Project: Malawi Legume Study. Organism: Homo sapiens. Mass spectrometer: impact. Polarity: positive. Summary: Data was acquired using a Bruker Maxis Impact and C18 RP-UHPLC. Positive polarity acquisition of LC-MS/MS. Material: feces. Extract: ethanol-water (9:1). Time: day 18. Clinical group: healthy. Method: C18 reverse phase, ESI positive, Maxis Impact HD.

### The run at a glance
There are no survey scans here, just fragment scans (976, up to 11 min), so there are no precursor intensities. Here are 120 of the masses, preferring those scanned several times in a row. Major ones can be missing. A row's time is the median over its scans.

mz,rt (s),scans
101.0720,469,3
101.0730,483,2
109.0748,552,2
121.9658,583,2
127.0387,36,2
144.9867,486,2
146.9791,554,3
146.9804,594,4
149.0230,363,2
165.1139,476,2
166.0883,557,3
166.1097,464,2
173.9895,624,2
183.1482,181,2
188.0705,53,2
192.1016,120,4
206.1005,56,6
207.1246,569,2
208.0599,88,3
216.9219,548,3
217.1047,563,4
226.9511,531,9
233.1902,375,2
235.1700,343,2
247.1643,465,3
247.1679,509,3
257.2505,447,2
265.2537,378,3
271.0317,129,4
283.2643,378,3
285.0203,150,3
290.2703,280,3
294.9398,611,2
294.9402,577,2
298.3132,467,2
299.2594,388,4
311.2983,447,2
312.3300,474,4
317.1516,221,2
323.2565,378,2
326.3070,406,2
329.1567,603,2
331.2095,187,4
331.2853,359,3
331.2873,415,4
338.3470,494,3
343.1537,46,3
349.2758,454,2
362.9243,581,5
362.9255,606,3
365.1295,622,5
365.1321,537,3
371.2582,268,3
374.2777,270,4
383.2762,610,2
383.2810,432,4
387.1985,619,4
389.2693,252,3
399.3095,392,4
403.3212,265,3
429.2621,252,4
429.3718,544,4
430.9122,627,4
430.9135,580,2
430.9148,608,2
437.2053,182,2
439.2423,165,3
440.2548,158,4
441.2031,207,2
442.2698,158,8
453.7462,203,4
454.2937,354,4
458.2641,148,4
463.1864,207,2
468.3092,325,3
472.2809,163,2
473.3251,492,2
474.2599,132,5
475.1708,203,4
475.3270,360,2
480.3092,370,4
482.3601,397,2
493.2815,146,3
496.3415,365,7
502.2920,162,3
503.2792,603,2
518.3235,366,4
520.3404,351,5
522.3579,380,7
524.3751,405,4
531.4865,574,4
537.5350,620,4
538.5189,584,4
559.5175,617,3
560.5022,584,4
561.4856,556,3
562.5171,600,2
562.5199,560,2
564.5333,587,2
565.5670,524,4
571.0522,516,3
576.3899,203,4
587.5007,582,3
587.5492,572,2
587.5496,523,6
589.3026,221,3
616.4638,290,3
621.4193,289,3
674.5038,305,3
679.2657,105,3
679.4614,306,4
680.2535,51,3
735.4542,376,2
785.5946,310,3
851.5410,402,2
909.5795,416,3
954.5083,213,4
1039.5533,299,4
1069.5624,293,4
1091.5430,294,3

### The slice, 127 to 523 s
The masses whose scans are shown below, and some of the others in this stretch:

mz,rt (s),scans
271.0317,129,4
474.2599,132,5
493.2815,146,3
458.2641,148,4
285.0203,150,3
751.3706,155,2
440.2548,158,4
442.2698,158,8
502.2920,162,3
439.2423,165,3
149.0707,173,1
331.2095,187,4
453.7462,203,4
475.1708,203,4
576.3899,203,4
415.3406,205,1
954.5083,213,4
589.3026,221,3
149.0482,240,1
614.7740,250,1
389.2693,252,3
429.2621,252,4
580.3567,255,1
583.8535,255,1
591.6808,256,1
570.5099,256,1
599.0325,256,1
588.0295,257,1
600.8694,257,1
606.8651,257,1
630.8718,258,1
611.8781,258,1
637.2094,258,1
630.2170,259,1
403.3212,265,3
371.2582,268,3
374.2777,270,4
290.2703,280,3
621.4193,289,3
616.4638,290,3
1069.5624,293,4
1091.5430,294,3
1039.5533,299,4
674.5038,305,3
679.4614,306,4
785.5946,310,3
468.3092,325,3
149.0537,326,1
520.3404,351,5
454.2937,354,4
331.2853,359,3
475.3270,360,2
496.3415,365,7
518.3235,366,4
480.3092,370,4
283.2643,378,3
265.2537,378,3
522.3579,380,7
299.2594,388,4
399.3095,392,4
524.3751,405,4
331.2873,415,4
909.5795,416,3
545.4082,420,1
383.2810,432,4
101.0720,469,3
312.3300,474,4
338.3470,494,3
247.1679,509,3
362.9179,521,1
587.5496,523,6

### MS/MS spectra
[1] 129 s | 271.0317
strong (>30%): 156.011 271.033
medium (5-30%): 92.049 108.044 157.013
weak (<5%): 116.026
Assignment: sulfamethizole, C9H10N4O2S2, [M+H]+, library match (level 2). SMILES Cc1nnc(NS(=O)(=O)c2ccc(N)cc2)s1. (Benzene and substituted derivatives).
Assigned peaks:
271.033: C9H11N4O2S2+ (precursor)
156.011: C6H6NO2S+ (*S(=O)(=O)c1ccc(N)cc1)
108.044: C6H6NO+ loss of C3H5N3OS2
92.049: C6H6N+ (*c1ccc(N)cc1)

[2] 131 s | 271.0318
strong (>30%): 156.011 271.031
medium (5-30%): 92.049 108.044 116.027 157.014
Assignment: [M+H]+ of sulfamethizole (C9H10N4O2S2); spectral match. O=S(=O)(Nc1nnc(C)s1)c1ccc(N)cc1. (Benzenoids > Benzene and substituted derivatives).
Assigned peaks:
271.031: C9H11N4O2S2+ (precursor)
156.011: C6H6NO2S+ (*S(=O)(=O)c1ccc(N)cc1)
116.027: C3H6N3S+ loss of C6H5NO2S
108.044: C6H6NO+ loss of C3H5N3OS2
92.049: C6H6N+ (*c1ccc(N)cc1)

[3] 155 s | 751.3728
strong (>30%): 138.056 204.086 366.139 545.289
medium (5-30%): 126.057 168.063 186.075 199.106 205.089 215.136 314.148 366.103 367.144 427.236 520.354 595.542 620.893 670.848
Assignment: Level 4: C41H47FN8O5 | [M+H]+.
Assigned peaks:
366.139: C24H17FN3+
126.057: C3H9FNO3+

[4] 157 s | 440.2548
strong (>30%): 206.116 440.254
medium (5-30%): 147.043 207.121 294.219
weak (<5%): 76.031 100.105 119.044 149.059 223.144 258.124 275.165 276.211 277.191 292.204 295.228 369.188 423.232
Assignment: Likely formula C25H33N3O4 ([M+H]+, ion C25H34N3O4+). Class: Cinnamic acids and derivatives.
Structure candidates for C25H33N3O4 [M+H]+, most likely first:
NCCCCN(CCCNC(=O)CCc1ccc(O)cc1)C(=O)C=Cc1ccc(O)cc1 (in silico), p=13%
O=C(C=Cc1ccc(O)cc1)NCCCCNCCCNC(=O)CCc1ccc(O)cc1 (in silico), p=9%
something else, p=78%
Assigned peaks:
277.191: C16H25N2O2+ loss of C9H9NO2
275.165: C17H23O3+ loss of C8H11N3O
258.124: C14H16N3O2+ loss of C11H18O2
223.144: C12H19N2O2+
206.116: C12H16NO2+
149.059: C9H9O2+
147.043: C9H7O2+

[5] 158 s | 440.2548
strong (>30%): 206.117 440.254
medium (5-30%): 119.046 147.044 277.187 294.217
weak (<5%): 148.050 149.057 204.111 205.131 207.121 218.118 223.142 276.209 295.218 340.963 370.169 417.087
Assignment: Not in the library, but it fragments like Dicoumaroyl Spermidine (O=C(C=Cc1ccc(O)cc1)NCCCCNCCCNC(=O)C=Cc1ccc(O)cc1) offset by +2.0157 = +H2. Formula C25H33N3O4, [M+H]+. Treat the relationship as a lead only.
Assigned peaks:
440.254: C25H34N3O4+ (precursor)
294.217: C16H28N3O2+ loss of C9H6O2
206.117: C12H16NO2+
149.057: C4H9N2O4+
147.044: C9H7O2+
119.046: C3H7N2O3+

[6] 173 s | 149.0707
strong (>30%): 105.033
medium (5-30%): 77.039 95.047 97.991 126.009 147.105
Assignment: Best ion formula, uncertain: C8H9N2O+. This scan alone may not settle the call.
Assigned peaks:
105.033: C7H5O+ loss of CH4N2
77.039: C6H5+ loss of C2H4N2O

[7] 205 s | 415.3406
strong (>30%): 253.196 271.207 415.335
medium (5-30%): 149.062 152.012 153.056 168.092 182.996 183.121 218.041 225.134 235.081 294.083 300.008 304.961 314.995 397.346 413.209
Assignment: No confident match or formula.

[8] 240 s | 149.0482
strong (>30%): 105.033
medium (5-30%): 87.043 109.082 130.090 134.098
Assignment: Small ions: 87.043 C4H7O2+.

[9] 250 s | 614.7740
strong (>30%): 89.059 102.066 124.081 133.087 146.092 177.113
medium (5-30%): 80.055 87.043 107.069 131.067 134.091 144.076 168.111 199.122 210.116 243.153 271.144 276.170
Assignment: Small ions: 89.059 C4H9O2+, 87.043 C4H7O2+. Commonly read as 89.059 (polyethylene glycol unit), though other structures fit.

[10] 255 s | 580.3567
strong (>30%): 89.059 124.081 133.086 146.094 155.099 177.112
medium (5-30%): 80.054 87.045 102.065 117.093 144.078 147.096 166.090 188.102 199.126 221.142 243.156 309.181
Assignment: Small ions: 102.065 C3H8N3O+, 89.059 C4H9O2+, 87.045 C4H7O2+. Commonly read as 89.059 (polyethylene glycol unit), though other structures fit.

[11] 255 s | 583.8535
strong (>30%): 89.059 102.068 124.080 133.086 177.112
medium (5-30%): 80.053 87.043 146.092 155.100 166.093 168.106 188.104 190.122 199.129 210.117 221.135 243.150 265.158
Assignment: Small ions: 89.059 C4H9O2+, 87.043 C4H7O2+. Commonly read as 89.059 (polyethylene glycol unit), though other structures fit.

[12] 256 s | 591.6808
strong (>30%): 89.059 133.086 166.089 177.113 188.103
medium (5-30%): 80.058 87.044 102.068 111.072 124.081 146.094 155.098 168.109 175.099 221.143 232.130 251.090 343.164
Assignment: Small ions: 89.059 C4H9O2+, 87.044 C4H7O2+. Commonly read as 89.059 (polyethylene glycol unit), though other structures fit.

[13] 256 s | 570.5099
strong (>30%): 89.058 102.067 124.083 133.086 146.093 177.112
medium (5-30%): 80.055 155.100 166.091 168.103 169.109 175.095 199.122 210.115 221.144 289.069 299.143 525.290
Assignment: Small ions: 168.103 C9H14NO2+, 89.058 C4H9O2+. Commonly read as 89.058 (polyethylene glycol unit), though other structures fit.

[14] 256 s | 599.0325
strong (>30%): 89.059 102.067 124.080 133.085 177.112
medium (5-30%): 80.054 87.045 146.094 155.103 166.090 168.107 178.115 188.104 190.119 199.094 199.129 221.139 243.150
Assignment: Small ions: 89.059 C4H9O2+, 87.045 C4H7O2+. Commonly read as 89.059 (polyethylene glycol unit), though other structures fit.

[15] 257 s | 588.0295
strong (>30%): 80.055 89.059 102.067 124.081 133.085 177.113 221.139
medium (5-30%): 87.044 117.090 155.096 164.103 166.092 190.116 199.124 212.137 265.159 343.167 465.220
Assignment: Small ions: 89.059 C4H9O2+, 87.044 C4H7O2+. Commonly read as 89.059 (polyethylene glycol unit), though other structures fit.

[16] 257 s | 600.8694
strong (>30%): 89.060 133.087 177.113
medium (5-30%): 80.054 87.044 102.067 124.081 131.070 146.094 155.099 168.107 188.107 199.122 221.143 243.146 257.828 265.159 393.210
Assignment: Small ions: 89.060 C4H9O2+, 87.044 C4H7O2+. Commonly read as 89.060 (polyethylene glycol unit), though other structures fit.

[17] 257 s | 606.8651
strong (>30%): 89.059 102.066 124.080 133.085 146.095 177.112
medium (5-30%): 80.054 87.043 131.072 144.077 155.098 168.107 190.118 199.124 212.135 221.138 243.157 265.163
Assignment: Small ions: 89.059 C4H9O2+, 87.043 C4H7O2+. Commonly read as 89.059 (polyethylene glycol unit), though other structures fit.

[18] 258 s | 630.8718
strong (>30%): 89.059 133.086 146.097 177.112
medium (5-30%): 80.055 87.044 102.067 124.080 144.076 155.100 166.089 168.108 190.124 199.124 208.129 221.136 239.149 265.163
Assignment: Small ions: 146.097 C10H12N+, 144.076 C5H10N3O2+, 89.059 C4H9O2+, 87.044 C4H7O2+. Commonly read as 89.059 (polyethylene glycol unit), though other structures fit.

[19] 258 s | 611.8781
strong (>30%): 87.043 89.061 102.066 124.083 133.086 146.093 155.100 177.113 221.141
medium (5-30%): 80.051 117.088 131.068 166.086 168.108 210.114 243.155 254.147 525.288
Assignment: Small ions: 89.061 C4H9O2+, 87.043 C4H7O2+. Commonly read as 89.061 (polyethylene glycol unit), though other structures fit.

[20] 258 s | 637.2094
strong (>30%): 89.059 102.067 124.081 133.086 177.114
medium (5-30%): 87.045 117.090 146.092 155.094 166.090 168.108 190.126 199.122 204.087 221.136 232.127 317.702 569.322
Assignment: Small ions: 89.059 C4H9O2+, 87.045 C4H7O2+. Commonly read as 89.059 (polyethylene glycol unit), though other structures fit.

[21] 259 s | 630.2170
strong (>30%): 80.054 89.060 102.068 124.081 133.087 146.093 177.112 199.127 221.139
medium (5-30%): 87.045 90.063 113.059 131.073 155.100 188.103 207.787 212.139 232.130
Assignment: Small ions: 89.060 C4H9O2+, 87.045 C4H7O2+. Commonly read as 89.060 (polyethylene glycol unit), though other structures fit.

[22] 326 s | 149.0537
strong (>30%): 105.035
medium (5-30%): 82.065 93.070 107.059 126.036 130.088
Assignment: Unassigned.

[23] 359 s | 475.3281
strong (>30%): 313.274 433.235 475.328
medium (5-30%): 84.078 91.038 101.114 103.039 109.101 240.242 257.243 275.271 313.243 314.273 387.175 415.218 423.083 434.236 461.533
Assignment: Best ion formula, uncertain: C25H47O8+. This scan alone may not settle the call. Much of the strong signal is not assigned to this ion.

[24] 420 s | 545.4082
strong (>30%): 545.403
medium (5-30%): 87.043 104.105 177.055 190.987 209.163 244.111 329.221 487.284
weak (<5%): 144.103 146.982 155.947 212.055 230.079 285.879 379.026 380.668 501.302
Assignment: Small ions: 144.103 C7H14NO2+, 87.043 C4H7O2+.

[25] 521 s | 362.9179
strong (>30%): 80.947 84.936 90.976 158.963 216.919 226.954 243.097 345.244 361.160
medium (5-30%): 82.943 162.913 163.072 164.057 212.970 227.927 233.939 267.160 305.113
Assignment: Likely inorganic or metal-containing ion. This scan alone may not settle the call.

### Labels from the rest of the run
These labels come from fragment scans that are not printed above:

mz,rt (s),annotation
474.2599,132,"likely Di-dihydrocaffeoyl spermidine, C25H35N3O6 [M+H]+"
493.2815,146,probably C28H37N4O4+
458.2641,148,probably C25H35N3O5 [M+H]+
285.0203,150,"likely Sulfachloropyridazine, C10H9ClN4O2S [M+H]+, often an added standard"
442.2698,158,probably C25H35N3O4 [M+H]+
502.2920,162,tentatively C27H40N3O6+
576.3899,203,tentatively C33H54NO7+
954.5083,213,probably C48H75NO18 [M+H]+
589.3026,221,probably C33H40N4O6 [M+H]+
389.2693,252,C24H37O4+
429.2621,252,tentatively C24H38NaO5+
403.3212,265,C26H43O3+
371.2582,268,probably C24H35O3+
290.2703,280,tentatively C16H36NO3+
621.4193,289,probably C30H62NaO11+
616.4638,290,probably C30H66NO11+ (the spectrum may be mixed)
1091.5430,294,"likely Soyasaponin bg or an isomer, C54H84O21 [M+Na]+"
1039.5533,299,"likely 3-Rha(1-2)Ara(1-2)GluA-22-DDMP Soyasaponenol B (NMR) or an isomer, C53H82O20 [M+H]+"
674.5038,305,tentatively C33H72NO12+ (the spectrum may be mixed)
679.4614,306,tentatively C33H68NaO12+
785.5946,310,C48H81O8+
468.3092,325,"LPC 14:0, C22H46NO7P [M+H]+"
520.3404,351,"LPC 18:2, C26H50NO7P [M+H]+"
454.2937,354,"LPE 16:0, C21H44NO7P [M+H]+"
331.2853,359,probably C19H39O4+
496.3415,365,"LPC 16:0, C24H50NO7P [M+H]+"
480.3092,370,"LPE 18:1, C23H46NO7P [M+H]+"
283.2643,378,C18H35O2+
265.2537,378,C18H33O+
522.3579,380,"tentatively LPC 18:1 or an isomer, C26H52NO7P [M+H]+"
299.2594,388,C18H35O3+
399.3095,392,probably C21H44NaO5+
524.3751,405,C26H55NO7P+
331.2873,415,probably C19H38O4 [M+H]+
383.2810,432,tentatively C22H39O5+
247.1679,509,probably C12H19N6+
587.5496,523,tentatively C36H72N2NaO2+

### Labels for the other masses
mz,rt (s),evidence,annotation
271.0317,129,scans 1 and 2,"putatively sulfamethizole, C9H10N4O2S2 [M+H]+, often an added standard"
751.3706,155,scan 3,probably C41H47FN8O5 [M+H]+
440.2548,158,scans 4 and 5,probably C25H33N3O4 [M+H]+
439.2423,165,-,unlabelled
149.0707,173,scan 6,tentatively C8H9N2O+
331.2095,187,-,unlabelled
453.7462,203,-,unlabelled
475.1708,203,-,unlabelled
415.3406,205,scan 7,unlabelled
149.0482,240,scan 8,unlabelled
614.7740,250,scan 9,unlabelled
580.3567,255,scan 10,unlabelled
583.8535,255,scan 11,unlabelled
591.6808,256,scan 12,unlabelled
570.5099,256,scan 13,unlabelled
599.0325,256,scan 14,unlabelled
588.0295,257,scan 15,unlabelled
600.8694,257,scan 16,unlabelled
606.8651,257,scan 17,unlabelled
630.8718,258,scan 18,unlabelled
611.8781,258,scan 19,unlabelled
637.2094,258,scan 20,unlabelled
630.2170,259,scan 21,unlabelled
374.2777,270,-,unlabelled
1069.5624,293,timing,probably [M+H]+ of the molecule that gives 1091.5430 (likely Soyasaponin bg or an isomer)
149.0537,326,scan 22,unlabelled
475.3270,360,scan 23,tentatively C25H47O8+ (the spectrum may be mixed)
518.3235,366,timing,probably [M+Na]+ of the molecule that gives 496.3415 (LPC 16:0)
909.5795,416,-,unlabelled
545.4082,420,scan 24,unlabelled
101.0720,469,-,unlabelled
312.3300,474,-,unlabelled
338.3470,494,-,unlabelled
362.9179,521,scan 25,probably an inorganic or metal-containing ion

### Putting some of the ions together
- At 294 s, 2 masses probably come from one molecule, likely Soyasaponin bg or an isomer (C54H84O21): 1091.5430 [M+Na]+ and 1069.5624 [M+H]+.
- At 365 s, 2 masses probably come from one molecule, LPC 16:0 (C24H50NO7P): 496.3415 [M+H]+ and 518.3235 [M+Na]+.